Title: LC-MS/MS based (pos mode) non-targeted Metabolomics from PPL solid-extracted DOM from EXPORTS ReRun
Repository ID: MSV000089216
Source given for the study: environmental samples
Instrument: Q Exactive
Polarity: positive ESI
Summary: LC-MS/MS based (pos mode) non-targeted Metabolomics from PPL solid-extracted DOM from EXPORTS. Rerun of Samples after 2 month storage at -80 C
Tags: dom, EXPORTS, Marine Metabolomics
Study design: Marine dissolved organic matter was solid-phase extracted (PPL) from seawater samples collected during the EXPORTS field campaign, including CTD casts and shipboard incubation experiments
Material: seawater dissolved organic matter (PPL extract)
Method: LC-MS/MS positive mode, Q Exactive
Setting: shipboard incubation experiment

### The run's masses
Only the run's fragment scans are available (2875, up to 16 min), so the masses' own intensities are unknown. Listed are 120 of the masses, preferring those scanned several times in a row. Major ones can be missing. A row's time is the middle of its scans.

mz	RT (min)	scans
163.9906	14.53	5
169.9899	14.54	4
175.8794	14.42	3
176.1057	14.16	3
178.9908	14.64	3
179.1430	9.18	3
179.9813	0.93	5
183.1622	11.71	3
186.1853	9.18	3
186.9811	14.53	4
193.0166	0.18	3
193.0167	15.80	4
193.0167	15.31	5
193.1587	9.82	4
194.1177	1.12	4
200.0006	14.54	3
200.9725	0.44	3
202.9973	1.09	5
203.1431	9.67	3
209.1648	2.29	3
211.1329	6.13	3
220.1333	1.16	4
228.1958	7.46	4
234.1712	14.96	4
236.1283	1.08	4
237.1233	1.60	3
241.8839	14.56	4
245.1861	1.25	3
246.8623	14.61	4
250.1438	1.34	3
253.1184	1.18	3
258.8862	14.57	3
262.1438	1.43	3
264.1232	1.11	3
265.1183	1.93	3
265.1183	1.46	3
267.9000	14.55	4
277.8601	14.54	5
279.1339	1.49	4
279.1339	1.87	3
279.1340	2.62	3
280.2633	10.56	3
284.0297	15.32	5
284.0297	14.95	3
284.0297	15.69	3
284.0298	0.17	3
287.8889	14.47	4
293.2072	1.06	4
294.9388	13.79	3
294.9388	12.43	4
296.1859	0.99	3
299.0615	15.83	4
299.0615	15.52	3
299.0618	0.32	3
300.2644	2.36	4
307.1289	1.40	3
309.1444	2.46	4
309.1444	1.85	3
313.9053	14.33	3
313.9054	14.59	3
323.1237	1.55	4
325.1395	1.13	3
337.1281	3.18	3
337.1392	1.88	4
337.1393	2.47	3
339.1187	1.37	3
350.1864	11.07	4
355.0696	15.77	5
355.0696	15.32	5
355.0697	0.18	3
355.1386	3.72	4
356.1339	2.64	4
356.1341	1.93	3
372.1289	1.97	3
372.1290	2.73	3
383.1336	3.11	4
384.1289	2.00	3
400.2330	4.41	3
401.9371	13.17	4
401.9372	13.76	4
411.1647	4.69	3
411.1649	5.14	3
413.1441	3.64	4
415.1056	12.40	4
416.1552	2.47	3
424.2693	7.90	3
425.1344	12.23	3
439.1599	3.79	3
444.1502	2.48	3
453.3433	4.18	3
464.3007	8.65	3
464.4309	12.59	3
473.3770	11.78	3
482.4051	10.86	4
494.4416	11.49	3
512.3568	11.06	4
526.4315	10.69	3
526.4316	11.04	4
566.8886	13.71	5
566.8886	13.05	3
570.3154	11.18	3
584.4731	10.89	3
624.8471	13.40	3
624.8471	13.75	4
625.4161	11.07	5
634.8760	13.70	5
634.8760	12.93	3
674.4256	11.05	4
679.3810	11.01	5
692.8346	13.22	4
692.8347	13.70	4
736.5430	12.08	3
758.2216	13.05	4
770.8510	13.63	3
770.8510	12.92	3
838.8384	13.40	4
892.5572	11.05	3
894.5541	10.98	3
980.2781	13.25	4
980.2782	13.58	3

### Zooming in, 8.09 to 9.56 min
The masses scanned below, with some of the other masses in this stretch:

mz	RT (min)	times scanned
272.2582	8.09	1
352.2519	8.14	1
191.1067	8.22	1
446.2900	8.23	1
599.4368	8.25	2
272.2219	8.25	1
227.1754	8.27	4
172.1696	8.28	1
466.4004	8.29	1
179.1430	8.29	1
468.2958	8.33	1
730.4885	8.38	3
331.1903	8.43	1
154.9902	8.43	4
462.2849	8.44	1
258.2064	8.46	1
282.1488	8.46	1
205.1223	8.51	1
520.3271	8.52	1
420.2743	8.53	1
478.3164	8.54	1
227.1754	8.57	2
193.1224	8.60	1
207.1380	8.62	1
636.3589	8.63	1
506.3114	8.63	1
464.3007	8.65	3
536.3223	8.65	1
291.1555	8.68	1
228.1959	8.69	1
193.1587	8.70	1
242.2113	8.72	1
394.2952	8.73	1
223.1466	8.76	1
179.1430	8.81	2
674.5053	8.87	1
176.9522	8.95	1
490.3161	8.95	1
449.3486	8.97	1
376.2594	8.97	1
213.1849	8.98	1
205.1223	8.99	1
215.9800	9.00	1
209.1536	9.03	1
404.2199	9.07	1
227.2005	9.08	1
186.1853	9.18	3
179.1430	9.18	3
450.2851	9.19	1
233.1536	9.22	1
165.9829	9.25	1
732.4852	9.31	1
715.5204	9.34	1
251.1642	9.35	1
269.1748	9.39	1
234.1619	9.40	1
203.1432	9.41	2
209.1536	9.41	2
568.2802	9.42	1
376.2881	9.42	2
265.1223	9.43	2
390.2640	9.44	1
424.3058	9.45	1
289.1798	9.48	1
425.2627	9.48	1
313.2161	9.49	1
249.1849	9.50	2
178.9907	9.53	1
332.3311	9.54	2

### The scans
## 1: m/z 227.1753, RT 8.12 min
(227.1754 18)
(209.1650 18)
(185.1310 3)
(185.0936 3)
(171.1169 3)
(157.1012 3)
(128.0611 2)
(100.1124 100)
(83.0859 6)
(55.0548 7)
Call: C12H23N2O2+; most likely C12H22N2O2 as [M+H]+. No structure assigned. Estimated probability 0.82.
Fragment ions:
- 55.0548: C4H7+
- 83.0859: C6H11+
- 100.1124: C6H14N+
- 209.1650: C12H21N2O+ (H2O lost)
- 227.1754: precursor
Structure candidates for C12H22N2O2 [M+H]+, most likely first:
- 1,8-diazacyclotetradecane-2,7-dione, O=C1CCCCC(=O)NCCCCCCN1, p=0.37
- not listed, p=0.63

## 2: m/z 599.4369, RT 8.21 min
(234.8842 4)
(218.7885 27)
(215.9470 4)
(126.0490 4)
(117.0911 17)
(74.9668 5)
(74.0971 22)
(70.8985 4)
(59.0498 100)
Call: Tentatively PPG (10), CC(O)COC(C)COC(C)COC(C)COC(C)COC(C)COC(C)COC(C)COC(C)COC(C)CO or a related isomer (C30H62O11, [M+H]+). This ion alone may not settle the call. Estimated probability 0.52.
Fragment ions:
- 59.0498: C3H7O+
- 117.0911: C6H13O2+

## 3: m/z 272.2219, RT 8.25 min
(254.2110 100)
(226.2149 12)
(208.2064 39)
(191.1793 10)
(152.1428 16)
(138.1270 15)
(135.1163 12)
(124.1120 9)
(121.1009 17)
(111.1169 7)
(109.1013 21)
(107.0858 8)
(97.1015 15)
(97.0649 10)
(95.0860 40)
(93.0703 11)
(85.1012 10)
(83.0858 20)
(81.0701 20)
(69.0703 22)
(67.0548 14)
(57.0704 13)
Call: C15H30NO3+; most likely C15H29NO3 as [M+H]+. No structure assigned. Estimated probability 0.95.
Fragment ions:
- 57.0704: C4H9+
- 67.0548: C5H7+
- 69.0703: C5H9+
- 81.0701: C6H9+
- 83.0858: C6H11+
- 85.1012: C6H13+
- 93.0703: C7H9+
- 95.0860: C7H11+
- 97.0649: C6H9O+
- 97.1015: C7H13+
- 107.0858: C8H11+
- 109.1013: C8H13+
- 111.1169: C8H15+
- 121.1009: C9H13+
- 124.1120: C8H14N+
- 135.1163: C10H15+
- 152.1428: C10H18N+
- 191.1793: C14H23+
- 208.2064: C14H26N+ (CH2O2 + H2O lost)
Structure candidates for C15H29NO3 [M+H]+, most likely first:
- 15-amino-15-oxopentadecanoic acid, NC(=O)CCCCCCCCCCCCCC(=O)O (in silico), p=0.16
- not listed, p=0.84

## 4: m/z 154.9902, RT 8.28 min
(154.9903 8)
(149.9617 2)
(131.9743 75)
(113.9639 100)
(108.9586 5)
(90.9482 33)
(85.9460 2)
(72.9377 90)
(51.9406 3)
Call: Likely inorganic or metal-containing ion. Estimated probability 0.80.

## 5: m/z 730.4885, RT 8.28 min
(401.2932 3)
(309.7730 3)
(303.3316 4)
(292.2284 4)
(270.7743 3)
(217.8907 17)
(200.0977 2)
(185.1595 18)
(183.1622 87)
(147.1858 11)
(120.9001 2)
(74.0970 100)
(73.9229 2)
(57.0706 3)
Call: Low-mass fragments fit 74.0970 C4H12N+. Formula candidates: C42H68NO9+, score 0.53. The first would be C42H67NO9 as [M+H]+. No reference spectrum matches.

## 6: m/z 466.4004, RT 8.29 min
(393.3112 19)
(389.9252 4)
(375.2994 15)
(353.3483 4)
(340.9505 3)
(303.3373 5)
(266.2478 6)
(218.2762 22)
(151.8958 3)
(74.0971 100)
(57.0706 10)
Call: Low-mass fragments fit 74.0971 C4H12N+. Formula candidates: C27H52N3O3+, score 0.39. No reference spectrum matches.

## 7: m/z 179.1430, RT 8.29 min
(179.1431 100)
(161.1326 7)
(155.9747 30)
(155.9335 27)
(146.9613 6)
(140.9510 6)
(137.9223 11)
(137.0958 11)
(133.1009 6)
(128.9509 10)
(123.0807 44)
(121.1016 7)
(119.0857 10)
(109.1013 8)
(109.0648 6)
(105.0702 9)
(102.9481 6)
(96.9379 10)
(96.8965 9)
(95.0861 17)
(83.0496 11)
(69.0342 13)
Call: C12H19O+; most likely C12H18O as [M+H]+. No structure assigned. Estimated probability 0.82.
Fragment ions:
- 69.0342: C4H5O+
- 83.0496: C5H7O+ (C7H12 lost)
- 95.0861: C7H11+ (C5H8O lost)
- 105.0702: C8H9+ (C4H10O lost)
- 109.0648: C7H9O+ (C5H10 lost)
- 109.1013: C8H13+ (C4H6O lost)
- 119.0857: C9H11+ (C3H8O lost)
- 121.1016: C9H13+ (C3H6O lost)
- 123.0807: C8H11O+ (C4H8 lost)
- 133.1009: C10H13+ (C2H6O lost)
- 137.0958: C9H13O+ (C3H6 lost)
- 161.1326: C12H17+ (H2O lost)
- 179.1431: precursor

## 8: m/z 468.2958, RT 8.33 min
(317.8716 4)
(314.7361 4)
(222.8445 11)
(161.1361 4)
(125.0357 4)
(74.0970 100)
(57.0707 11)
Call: Low-mass fragments fit 74.0970 C4H12N+. Formula candidates: C25H42NO7+, score 0.18. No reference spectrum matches.

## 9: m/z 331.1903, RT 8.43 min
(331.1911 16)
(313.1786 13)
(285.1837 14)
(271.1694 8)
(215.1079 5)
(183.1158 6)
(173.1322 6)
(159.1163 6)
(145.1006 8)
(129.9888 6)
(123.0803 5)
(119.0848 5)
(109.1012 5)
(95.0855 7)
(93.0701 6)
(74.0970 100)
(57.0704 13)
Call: Ion formula C20H27O4+; adduct and structure open. A better scan would help confirm this. Much of the strong signal is not assigned to this ion.

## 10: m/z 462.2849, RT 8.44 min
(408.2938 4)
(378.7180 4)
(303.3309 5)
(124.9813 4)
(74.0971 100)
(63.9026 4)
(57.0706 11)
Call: Ion formula probably C26H40NO6+. A better scan would help confirm this. Estimated probability 0.90.
Fragment ions:
- 57.0706: C4H9+
- 74.0971: C4H12N+

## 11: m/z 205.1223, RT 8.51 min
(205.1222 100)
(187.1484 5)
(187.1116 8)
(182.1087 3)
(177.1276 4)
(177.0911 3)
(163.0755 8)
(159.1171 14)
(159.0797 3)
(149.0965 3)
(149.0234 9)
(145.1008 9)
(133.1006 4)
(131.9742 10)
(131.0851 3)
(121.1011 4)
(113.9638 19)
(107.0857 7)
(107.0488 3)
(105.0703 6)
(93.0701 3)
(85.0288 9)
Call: Ion formula C13H17O2+; adduct and structure open. Estimated probability 1.00.
Fragment ions:
- 85.0288: C4H5O2+
- 93.0701: C7H9+
- 105.0703: C8H9+
- 107.0488: C7H7O+ (C6H10O lost)
- 107.0857: C8H11+ (C5H6O2 lost)
- 121.1011: C9H13+ (C4H4O2 lost)
- 131.0851: C10H11+ (C3H6O2 lost)
- 133.1006: C10H13+ (C3H4O2 lost)
- 145.1008: C11H13+ (C2H4O2 lost)
- 149.0965: C10H13O+ (C3H4O lost)
- 159.1171: C12H15+ (CH2O2 lost)
- 163.0755: C10H11O2+ (C3H6 lost)
- 177.0911: C11H13O2+ (C2H4 lost)
- 177.1276: C12H17O+ (CO lost)
- 187.1116: C13H15O+ (H2O lost)
- 205.1222: precursor

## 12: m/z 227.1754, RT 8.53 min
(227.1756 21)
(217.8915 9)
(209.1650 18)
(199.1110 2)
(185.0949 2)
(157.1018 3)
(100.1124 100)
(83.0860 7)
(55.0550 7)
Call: C12H23N2O2+; most likely C12H22N2O2 as [M+H]+. No structure assigned. Estimated probability 0.82.
Fragment ions:
- 55.0550: C4H7+
- 83.0860: C6H11+
- 100.1124: C6H14N+
- 209.1650: C12H21N2O+ (H2O lost)
- 227.1756: precursor
Structure candidates for C12H22N2O2 [M+H]+, most likely first:
- 1,8-diazacyclotetradecane-2,7-dione, O=C1CCCCC(=O)NCCCCCCN1, p=0.37
- not listed, p=0.63

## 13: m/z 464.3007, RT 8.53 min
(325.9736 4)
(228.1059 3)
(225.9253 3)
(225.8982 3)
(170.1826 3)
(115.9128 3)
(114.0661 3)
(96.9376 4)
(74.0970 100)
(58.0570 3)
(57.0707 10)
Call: Ion formula probably C26H42NO6+. Estimated probability 0.66.
Fragment ions:
- 57.0707: C4H9+

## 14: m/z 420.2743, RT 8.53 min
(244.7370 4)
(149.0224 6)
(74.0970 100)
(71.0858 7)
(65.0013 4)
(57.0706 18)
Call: Ion formula probably C24H38NO5+. A better scan would help confirm this. Estimated probability 0.72.
Fragment ions:
- 57.0706: C4H9+
- 71.0858: C5H11+
- 74.0970: C4H12N+

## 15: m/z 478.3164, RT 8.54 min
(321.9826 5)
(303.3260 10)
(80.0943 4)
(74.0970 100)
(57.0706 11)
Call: Low-mass fragments fit 74.0970 C4H12N+. Formula candidates: C27H44NO6+, score 0.32. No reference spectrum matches.

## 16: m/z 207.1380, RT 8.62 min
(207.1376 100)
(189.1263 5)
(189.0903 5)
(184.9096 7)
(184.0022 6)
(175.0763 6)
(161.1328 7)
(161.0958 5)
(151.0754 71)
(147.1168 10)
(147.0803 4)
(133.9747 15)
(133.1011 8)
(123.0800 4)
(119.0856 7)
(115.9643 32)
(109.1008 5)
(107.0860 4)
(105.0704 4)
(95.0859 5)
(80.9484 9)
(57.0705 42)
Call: C13H19O2+; most likely C13H18O2 as [M+H]+. No structure assigned. Estimated probability 0.75.
Fragment ions:
- 57.0705: C4H9+
- 95.0859: C7H11+
- 105.0704: C8H9+
- 107.0860: C8H11+
- 109.1008: C8H13+ (C5H6O2 lost)
- 119.0856: C9H11+ (C4H8O2 lost)
- 123.0800: C8H11O+ (C5H8O lost)
- 133.1011: C10H13+ (C3H6O2 lost)
- 147.0803: C10H11O+ (C3H8O lost)
- 147.1168: C11H15+ (C2H4O2 lost)
- 151.0754: C9H11O2+ (C4H8 lost)
- 161.0958: C11H13O+ (C2H6O lost)
- 161.1328: C12H17+ (CH2O2 lost)
- 207.1376: precursor

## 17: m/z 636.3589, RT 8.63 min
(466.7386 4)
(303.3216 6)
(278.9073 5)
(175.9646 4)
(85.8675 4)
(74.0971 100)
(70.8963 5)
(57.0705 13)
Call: Low-mass fragments fit 74.0971 C4H12N+. Formula candidates: C30H54NO13+, score 0.22. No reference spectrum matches.

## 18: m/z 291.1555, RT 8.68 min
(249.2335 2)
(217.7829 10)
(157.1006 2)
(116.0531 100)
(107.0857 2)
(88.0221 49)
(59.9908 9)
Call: Formula candidates: C13H27N2OS2+, score 0.83. The first would be C13H26N2OS2 as [M+H]+. Assuming C13H27N2OS2+: peaks explained: 116.0531 C5H10NS+, 88.0221 C3H6NS+, 59.9908 CH2NS+. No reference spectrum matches.

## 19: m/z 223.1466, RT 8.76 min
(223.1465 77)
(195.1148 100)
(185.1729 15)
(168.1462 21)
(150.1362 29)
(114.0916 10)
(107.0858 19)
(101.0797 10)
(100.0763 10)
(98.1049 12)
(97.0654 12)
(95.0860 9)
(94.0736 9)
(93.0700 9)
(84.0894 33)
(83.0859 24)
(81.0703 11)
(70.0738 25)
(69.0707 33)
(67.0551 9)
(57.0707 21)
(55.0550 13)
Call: Losses from the precursor: C2H4 to 195.1148. Low-mass fragments fit 107.0858 C8H11+, 100.0763 C5H10NO+, 97.0654 C6H9O+, 95.0860 C7H11+, 93.0700 C7H9+, 83.0859 C6H11+, 81.0703 C6H9+. No formula scored well. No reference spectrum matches.

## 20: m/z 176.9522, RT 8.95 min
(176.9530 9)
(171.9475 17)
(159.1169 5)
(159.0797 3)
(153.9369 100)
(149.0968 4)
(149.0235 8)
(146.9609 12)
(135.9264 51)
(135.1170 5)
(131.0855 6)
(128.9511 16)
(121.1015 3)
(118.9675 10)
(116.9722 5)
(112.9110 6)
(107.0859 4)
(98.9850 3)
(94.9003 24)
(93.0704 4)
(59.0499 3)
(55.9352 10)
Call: Likely inorganic or metal-containing ion. Estimated probability 0.80.

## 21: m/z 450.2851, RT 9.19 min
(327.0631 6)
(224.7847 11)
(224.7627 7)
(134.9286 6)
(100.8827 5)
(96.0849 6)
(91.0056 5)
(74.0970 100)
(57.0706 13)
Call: Ion formula probably C25H40NO6+. A better scan would help confirm this. Estimated probability 0.70.
Fragment ions:
- 57.0706: C4H9+
- 74.0970: C4H12N+

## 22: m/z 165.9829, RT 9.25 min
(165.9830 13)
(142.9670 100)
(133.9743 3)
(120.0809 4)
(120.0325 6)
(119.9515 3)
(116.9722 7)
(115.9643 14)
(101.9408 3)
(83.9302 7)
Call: Likely inorganic or metal-containing ion. Estimated probability 0.80.

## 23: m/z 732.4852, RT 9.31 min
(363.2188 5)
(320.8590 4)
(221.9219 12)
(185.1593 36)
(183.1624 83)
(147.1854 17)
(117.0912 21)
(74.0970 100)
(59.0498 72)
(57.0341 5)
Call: Low-mass fragments fit 117.0912 C6H13O2+, 74.0970 C4H12N+. No formula scored well. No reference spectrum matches.

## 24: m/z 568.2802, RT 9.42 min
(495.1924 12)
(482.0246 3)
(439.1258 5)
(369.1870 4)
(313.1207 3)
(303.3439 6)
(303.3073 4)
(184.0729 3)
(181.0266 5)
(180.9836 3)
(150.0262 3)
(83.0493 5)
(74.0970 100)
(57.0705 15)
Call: Low-mass fragments fit 83.0493 C5H7O+, 74.0970 C4H12N+. No formula scored well. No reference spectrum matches.

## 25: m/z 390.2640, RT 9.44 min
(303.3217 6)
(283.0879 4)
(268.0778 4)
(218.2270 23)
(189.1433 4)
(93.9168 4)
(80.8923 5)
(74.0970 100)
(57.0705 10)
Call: Ion formula probably C23H36NO4+. A better scan would help confirm this. Estimated probability 0.87.
Fragment ions:
- 57.0705: C4H9+
- 74.0970: C4H12N+

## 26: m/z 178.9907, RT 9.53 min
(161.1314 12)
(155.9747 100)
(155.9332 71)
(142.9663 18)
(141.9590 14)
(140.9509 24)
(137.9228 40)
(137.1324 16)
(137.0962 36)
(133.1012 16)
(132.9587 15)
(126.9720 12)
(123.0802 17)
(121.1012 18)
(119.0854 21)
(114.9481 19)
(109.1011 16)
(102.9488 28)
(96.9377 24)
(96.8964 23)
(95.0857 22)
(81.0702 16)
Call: Likely inorganic or metal-containing ion. Estimated probability 0.80.

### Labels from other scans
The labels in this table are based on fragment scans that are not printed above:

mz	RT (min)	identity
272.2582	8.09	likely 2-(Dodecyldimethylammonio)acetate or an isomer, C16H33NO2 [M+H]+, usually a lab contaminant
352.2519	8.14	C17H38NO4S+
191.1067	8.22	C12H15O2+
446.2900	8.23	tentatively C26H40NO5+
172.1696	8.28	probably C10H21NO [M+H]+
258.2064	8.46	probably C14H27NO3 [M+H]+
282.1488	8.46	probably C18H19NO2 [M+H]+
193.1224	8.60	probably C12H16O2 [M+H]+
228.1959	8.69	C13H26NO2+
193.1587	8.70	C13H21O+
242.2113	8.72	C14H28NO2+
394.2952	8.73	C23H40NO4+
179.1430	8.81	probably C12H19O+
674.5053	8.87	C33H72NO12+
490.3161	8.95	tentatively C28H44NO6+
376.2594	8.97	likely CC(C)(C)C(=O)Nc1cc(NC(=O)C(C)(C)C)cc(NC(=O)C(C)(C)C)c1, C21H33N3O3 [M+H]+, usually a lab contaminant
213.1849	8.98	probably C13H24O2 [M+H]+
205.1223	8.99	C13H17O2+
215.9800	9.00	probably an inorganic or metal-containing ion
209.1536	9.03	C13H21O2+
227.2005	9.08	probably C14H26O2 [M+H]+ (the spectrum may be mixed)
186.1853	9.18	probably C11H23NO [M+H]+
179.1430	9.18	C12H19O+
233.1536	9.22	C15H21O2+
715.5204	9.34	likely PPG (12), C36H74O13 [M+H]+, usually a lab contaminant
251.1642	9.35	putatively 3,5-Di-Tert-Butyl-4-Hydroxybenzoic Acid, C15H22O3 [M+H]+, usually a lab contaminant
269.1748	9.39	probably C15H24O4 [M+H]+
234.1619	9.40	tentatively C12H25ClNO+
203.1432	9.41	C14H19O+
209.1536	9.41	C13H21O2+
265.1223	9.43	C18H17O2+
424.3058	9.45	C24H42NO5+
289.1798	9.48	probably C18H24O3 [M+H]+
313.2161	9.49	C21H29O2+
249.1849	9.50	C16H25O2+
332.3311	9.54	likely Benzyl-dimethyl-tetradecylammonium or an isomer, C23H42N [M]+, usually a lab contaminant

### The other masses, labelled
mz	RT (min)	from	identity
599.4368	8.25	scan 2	tentatively PPG (10) or an isomer, C30H62O11 [M+H]+, usually a lab contaminant
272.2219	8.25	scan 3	probably C15H29NO3 [M+H]+
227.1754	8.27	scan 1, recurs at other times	probably C12H22N2O2 [M+H]+ (perhaps background, or a peak's tail)
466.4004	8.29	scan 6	no label
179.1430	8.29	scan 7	probably C12H18O [M+H]+
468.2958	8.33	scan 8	no label
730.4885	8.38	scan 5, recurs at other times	no label (perhaps background, or a peak's tail)
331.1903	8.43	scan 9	probably C20H27O4+ (the spectrum may be mixed)
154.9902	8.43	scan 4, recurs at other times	probably an inorganic or metal-containing ion (perhaps background, or a peak's tail)
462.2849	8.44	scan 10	tentatively C26H40NO6+
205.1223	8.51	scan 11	C13H17O2+
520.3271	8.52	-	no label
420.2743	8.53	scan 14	tentatively C24H38NO5+
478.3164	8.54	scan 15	no label
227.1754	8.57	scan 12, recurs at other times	probably C12H22N2O2 [M+H]+ (perhaps background, or a peak's tail)
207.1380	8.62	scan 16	probably C13H18O2 [M+H]+
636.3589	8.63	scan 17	no label
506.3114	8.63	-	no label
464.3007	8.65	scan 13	tentatively C26H42NO6+
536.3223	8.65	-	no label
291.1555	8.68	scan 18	no label
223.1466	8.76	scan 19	no label
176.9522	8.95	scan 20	probably an inorganic or metal-containing ion
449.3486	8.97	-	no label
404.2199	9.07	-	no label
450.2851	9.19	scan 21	tentatively C25H40NO6+
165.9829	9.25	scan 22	probably an inorganic or metal-containing ion
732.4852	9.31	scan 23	no label
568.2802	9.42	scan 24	no label
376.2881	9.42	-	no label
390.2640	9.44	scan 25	tentatively C23H36NO4+
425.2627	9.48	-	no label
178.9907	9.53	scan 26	probably an inorganic or metal-containing ion